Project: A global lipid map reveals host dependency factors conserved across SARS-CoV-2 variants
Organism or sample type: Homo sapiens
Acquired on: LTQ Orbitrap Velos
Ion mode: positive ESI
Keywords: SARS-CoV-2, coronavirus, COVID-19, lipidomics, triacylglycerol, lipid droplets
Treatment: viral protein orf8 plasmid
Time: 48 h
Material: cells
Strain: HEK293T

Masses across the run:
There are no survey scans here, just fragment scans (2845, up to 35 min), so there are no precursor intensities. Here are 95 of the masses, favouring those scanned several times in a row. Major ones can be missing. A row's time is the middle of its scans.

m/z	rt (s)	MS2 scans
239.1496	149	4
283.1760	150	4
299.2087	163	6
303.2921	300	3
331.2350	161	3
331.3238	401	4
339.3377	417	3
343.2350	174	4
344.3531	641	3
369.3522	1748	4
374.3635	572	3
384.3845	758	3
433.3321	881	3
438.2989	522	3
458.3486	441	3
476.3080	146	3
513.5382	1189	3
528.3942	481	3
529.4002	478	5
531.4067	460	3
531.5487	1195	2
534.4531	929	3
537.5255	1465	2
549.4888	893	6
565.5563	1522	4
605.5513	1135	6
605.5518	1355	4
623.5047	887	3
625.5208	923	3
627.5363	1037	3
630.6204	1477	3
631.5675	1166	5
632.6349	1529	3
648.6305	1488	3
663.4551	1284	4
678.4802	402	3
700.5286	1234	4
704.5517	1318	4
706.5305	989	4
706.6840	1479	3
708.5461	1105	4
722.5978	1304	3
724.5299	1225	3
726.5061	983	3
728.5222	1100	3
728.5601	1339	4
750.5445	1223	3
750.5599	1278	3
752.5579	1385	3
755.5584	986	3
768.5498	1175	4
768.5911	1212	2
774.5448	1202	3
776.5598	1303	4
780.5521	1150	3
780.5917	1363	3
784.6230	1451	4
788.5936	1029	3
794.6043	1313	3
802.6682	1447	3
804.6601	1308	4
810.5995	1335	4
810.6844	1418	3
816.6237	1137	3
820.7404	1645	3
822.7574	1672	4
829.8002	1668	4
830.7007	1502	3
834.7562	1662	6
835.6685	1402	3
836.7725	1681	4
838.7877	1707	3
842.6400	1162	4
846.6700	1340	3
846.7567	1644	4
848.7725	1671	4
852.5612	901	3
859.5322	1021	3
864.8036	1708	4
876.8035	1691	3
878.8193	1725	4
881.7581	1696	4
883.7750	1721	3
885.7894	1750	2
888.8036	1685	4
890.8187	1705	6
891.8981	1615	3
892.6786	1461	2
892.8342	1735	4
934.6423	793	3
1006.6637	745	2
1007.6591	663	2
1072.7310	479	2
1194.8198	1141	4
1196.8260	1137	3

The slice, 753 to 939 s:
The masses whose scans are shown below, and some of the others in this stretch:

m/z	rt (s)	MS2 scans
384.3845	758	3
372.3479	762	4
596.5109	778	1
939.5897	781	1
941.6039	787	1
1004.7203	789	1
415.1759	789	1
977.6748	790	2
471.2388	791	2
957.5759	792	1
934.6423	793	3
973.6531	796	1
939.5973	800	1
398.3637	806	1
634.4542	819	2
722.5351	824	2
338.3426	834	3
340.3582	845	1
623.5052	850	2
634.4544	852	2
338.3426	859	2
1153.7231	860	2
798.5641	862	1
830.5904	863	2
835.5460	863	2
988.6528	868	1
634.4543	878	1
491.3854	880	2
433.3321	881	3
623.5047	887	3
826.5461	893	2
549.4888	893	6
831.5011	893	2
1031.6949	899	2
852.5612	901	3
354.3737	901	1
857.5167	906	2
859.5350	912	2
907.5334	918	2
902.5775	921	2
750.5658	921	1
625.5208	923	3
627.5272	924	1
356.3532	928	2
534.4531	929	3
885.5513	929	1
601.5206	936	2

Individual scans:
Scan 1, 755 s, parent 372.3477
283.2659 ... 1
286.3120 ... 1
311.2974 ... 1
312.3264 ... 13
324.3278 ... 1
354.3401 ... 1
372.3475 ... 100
Composition C22H46NO3+; not identified further. Estimated probability 1.00.
Ranked candidates for C22H45NO3 [M+H]+: N,N-bis(2-hydroxyethyl)octadec-9-en-1-amine oxide, CCCCCCCCC=CCCCCCCCC[N+]([O-])(CCO)CCO, p=0.24 | other, p=0.76

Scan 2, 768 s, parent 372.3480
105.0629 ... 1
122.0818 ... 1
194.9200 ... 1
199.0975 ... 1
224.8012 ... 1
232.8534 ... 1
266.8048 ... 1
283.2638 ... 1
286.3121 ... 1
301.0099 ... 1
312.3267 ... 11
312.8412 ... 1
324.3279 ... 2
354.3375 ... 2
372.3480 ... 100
Composition C22H46NO3+; not identified further. Estimated probability 1.00.
Ranked candidates for C22H45NO3 [M+H]+: N,N-bis(2-hydroxyethyl)octadec-9-en-1-amine oxide, CCCCCCCCC=CCCCCCCCC[N+]([O-])(CCO)CCO, p=0.24 | other, p=0.76

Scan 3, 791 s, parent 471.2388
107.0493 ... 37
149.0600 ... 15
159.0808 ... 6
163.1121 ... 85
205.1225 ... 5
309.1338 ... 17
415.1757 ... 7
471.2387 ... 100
Composition C27H35O7+; not identified further. Estimated probability 0.97.

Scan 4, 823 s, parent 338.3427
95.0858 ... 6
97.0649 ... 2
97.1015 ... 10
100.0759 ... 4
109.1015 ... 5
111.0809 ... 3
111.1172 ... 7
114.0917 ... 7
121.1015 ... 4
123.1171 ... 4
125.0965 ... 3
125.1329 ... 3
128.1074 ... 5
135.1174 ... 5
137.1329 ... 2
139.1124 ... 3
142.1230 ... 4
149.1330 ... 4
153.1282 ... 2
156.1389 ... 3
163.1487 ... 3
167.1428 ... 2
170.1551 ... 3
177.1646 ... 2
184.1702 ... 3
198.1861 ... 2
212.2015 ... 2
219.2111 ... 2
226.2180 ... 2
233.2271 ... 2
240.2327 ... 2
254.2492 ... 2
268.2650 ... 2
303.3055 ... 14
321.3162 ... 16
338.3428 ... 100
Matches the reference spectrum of FA 22:1 amide: C22H43NO, ion [M+H]+. Belongs to fatty acid amide.

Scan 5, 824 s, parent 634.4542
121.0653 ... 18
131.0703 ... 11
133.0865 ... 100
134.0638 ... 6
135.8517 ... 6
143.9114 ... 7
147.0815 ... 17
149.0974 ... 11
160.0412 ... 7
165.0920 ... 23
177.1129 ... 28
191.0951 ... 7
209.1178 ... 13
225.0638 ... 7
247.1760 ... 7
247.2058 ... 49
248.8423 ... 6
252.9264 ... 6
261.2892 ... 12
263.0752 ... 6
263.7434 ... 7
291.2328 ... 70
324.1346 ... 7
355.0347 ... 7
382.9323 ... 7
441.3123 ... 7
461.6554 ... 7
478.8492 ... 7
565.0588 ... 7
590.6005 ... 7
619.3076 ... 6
Nonoxynol-9, CCCCCCCCCc1ccc(OCCOCCOCCOCCOCCOCCOCCOCCOCCO)cc1 or a close isomer (C33H60O10, [M+NH4]+). Estimated probability 0.96. Likely class: Phenol ethers.
Ranked candidates for C33H60O10 [M+NH4]+: Nonoxynol-9, CCCCCCCCCc1ccc(OCCOCCOCCOCCOCCOCCOCCOCCOCCO)cc1, p=0.32 | CCC(C)CC(C)(CC)c1ccc(OCCOCCOCCOCCOCCOCCOCCOCCOCCO)cc1, p=0.06 | CCC(C)CCC(CC)c1ccc(OCCOCCOCCOCCOCCOCCOCCOCCOCCO)cc1, p=0.05 | CCCCCCC(C)(C)c1ccc(OCCOCCOCCOCCOCCOCCOCCOCCOCCO)cc1, p=0.04 | other, p=0.53

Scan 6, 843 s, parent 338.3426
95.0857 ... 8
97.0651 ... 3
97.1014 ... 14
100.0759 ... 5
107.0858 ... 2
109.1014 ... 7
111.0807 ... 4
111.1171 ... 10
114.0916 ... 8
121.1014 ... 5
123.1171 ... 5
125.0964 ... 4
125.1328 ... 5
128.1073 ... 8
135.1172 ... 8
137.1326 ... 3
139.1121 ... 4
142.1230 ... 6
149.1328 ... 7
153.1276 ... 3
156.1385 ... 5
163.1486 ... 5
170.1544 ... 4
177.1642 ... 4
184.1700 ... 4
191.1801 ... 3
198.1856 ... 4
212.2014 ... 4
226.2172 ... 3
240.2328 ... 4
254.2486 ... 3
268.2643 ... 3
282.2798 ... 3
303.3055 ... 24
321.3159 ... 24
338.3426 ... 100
[M+H]+ of FA 22:1 amide, C22H43NO; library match, given at the level the spectrum supports. Class: fatty acid amide.

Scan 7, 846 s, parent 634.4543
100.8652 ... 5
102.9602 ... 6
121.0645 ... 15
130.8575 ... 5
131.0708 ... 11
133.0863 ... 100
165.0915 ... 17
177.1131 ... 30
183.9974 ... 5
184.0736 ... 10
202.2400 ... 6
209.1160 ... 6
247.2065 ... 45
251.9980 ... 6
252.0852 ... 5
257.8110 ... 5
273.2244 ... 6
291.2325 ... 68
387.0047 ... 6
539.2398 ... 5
Nonoxynol-9, CCCCCCCCCc1ccc(OCCOCCOCCOCCOCCOCCOCCOCCOCCO)cc1 or a close isomer (C33H60O10, [M+NH4]+). Estimated probability 0.97. Likely class: Phenol ethers.
Ranked candidates for C33H60O10 [M+NH4]+: Nonoxynol-9, CCCCCCCCCc1ccc(OCCOCCOCCOCCOCCOCCOCCOCCOCCO)cc1, p=0.32 | CCC(C)CC(C)(CC)c1ccc(OCCOCCOCCOCCOCCOCCOCCOCCOCCO)cc1, p=0.06 | CCC(C)CCC(CC)c1ccc(OCCOCCOCCOCCOCCOCCOCCOCCOCCO)cc1, p=0.05 | CCCCCCC(C)(C)c1ccc(OCCOCCOCCOCCOCCOCCOCCOCCOCCO)cc1, p=0.04 | other, p=0.53

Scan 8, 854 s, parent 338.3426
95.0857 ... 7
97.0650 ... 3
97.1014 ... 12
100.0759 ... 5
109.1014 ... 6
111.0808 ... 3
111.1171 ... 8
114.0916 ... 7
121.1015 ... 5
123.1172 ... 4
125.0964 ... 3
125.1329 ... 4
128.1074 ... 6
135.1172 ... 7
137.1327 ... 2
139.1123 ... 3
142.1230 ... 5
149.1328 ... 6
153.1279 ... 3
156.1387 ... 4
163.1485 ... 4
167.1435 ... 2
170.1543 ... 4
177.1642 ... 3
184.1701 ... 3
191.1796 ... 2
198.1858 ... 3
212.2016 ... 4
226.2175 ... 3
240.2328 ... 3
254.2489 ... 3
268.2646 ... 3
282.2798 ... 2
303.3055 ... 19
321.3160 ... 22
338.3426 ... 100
C22H43NO, seen as [M+H]+: FA 22:1 amide. Belongs to fatty acid amide.

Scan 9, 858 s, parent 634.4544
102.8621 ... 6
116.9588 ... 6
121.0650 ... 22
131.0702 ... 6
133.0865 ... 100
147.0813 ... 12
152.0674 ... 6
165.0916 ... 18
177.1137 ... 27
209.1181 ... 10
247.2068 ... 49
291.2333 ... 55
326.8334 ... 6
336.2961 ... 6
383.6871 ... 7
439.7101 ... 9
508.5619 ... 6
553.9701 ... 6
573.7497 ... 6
Nonoxynol-9, CCCCCCCCCc1ccc(OCCOCCOCCOCCOCCOCCOCCOCCOCCO)cc1 or a close isomer (C33H60O10, [M+NH4]+). Estimated probability 0.98. Likely class: Phenol ethers.
Ranked candidates for C33H60O10 [M+NH4]+: Nonoxynol-9, CCCCCCCCCc1ccc(OCCOCCOCCOCCOCCOCCOCCOCCOCCO)cc1, p=0.32 | CCC(C)CC(C)(CC)c1ccc(OCCOCCOCCOCCOCCOCCOCCOCCOCCO)cc1, p=0.06 | CCC(C)CCC(CC)c1ccc(OCCOCCOCCOCCOCCOCCOCCOCCOCCO)cc1, p=0.05 | CCCCCCC(C)(C)c1ccc(OCCOCCOCCOCCOCCOCCOCCOCCOCCO)cc1, p=0.04 | other, p=0.53

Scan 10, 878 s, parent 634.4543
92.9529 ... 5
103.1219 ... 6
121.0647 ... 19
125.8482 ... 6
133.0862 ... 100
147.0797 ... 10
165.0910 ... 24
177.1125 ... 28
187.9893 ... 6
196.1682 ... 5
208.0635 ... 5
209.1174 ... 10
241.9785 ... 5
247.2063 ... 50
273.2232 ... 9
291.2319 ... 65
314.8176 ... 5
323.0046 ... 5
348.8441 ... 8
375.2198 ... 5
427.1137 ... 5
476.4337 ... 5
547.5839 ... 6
Nonoxynol-9, CCCCCCCCCc1ccc(OCCOCCOCCOCCOCCOCCOCCOCCOCCO)cc1 or a close isomer (C33H60O10, [M+NH4]+). Estimated probability 0.97. Likely class: Phenol ethers.
Ranked candidates for C33H60O10 [M+NH4]+: Nonoxynol-9, CCCCCCCCCc1ccc(OCCOCCOCCOCCOCCOCCOCCOCCOCCO)cc1, p=0.32 | CCC(C)CC(C)(CC)c1ccc(OCCOCCOCCOCCOCCOCCOCCOCCOCCO)cc1, p=0.06 | CCC(C)CCC(CC)c1ccc(OCCOCCOCCOCCOCCOCCOCCOCCOCCO)cc1, p=0.05 | CCCCCCC(C)(C)c1ccc(OCCOCCOCCOCCOCCOCCOCCOCCOCCO)cc1, p=0.04 | other, p=0.53

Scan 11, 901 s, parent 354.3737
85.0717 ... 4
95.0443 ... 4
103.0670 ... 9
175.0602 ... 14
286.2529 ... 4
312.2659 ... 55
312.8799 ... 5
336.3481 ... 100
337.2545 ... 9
Tentative composition C23H48NO+. A better scan would help confirm this. Much of the strong signal is not assigned to this ion.

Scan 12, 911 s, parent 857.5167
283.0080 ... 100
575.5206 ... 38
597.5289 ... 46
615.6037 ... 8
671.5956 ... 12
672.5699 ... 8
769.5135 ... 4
Tentative composition C43H79NaO13P+. A better scan would help confirm this.

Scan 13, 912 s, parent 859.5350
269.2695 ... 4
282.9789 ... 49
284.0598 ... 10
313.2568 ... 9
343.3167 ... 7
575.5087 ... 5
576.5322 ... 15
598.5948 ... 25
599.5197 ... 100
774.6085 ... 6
Tentative composition C50H76NaO10+. A better scan would help confirm this. Estimated probability 0.81.

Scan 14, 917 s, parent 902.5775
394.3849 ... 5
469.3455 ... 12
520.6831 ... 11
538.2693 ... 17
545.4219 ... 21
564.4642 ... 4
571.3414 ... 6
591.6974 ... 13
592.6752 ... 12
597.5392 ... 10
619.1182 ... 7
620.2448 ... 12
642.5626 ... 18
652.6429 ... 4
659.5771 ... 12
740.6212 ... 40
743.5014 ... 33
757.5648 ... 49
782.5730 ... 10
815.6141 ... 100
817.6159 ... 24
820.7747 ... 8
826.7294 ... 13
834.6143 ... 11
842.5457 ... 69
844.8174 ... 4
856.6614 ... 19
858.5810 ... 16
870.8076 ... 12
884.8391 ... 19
Tentative composition C47H85NO13P+.

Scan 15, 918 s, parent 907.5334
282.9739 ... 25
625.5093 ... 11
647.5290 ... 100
Ion C47H81NaO13P+, likely [M+Na]+ of C47H81O13P; structure open. Estimated probability 0.91. Likely class: Glycerophospholipids. A better scan would help confirm this.

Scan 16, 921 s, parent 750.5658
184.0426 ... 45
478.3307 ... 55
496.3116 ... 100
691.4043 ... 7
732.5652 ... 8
Tentative composition C40H81NO9P+. A better scan would help confirm this.

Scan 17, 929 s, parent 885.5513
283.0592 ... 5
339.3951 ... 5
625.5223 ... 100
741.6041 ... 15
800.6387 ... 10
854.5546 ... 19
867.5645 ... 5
Likely the lipid PI 38:5 (C47H81O13P, [M+H]+). Estimated probability 0.78.

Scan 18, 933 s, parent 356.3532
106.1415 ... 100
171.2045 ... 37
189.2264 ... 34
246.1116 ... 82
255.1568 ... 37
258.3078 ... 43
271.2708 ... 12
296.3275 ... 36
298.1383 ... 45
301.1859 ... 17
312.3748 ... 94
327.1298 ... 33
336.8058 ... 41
Composition C22H46NO2+; not identified further. Much of the strong signal is not assigned to this ion.

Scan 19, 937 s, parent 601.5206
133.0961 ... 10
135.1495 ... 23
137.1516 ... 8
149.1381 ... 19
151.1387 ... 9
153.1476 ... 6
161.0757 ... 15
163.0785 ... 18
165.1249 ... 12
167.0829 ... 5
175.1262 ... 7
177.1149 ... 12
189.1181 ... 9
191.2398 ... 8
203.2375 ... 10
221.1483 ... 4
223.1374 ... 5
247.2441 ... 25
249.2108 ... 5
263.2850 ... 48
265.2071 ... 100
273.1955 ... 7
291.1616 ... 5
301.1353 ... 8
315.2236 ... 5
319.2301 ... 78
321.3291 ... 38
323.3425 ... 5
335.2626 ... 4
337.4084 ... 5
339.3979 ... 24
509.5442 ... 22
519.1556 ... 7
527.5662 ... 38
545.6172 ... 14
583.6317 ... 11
Tentative composition C39H69O4+. A better scan would help confirm this. Much of the strong signal is not assigned to this ion.

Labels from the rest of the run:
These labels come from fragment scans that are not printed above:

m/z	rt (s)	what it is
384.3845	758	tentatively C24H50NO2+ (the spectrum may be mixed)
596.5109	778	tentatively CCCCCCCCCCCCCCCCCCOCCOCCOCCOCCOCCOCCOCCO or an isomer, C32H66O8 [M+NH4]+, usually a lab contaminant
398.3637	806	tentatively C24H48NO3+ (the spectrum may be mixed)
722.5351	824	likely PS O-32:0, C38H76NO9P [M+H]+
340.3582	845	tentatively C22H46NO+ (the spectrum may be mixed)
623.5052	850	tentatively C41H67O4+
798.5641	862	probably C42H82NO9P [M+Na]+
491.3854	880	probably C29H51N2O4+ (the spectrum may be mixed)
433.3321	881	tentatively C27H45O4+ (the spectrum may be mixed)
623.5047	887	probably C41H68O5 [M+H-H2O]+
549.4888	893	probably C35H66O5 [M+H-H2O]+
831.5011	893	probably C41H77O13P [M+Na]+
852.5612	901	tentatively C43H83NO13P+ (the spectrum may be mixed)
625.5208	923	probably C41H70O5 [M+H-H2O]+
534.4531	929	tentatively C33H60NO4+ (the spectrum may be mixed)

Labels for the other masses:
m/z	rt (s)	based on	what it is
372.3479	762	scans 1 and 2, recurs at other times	C22H46NO3+ (perhaps background, or a peak's tail)
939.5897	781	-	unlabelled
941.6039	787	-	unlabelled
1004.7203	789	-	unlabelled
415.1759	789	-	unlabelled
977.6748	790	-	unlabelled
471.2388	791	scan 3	C27H35O7+
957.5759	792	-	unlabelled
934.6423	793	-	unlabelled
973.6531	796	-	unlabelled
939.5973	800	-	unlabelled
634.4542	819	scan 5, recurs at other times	Nonoxynol-9 or an isomer, C33H60O10 [M+NH4]+, usually a lab contaminant (perhaps background, or a peak's tail)
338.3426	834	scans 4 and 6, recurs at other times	putatively FA 22:1 amide, C22H43NO [M+H]+, usually a lab contaminant (perhaps background, or a peak's tail)
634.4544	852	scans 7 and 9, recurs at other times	Nonoxynol-9 or an isomer, C33H60O10 [M+NH4]+, usually a lab contaminant (perhaps background, or a peak's tail)
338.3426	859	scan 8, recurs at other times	putatively FA 22:1 amide, C22H43NO [M+H]+, usually a lab contaminant (perhaps background, or a peak's tail)
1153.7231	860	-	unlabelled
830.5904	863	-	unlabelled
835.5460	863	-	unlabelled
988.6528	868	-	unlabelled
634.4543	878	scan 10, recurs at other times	Nonoxynol-9 or an isomer, C33H60O10 [M+NH4]+, usually a lab contaminant (perhaps background, or a peak's tail)
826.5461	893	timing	probably [M+NH4]+ of the molecule that gives 831.5011 (C41H77O13P)
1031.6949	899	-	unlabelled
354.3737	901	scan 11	tentatively C23H48NO+ (the spectrum may be mixed)
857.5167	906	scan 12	tentatively C43H79NaO13P+
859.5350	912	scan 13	tentatively C50H76NaO10+
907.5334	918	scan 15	probably C47H81O13P [M+Na]+
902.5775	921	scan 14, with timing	probably [M+NH4]+ of the molecule that gives 907.5334 (C47H81O13P)
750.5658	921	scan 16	tentatively C40H81NO9P+
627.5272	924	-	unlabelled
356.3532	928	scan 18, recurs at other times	probably C22H46NO2+ (the spectrum may be mixed) (perhaps background, or a peak's tail)
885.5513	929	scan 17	likely PI 38:5, C47H81O13P [M+H]+
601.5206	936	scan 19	tentatively C39H69O4+ (the spectrum may be mixed)

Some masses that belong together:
- At 893 s, 2 masses probably come from one molecule, C41H77O13P: 831.5011 [M+Na]+ and 826.5461 [M+NH4]+.
- At 918 s, 2 masses probably come from one molecule, C47H81O13P: 907.5334 [M+Na]+ and 902.5775 [M+NH4]+.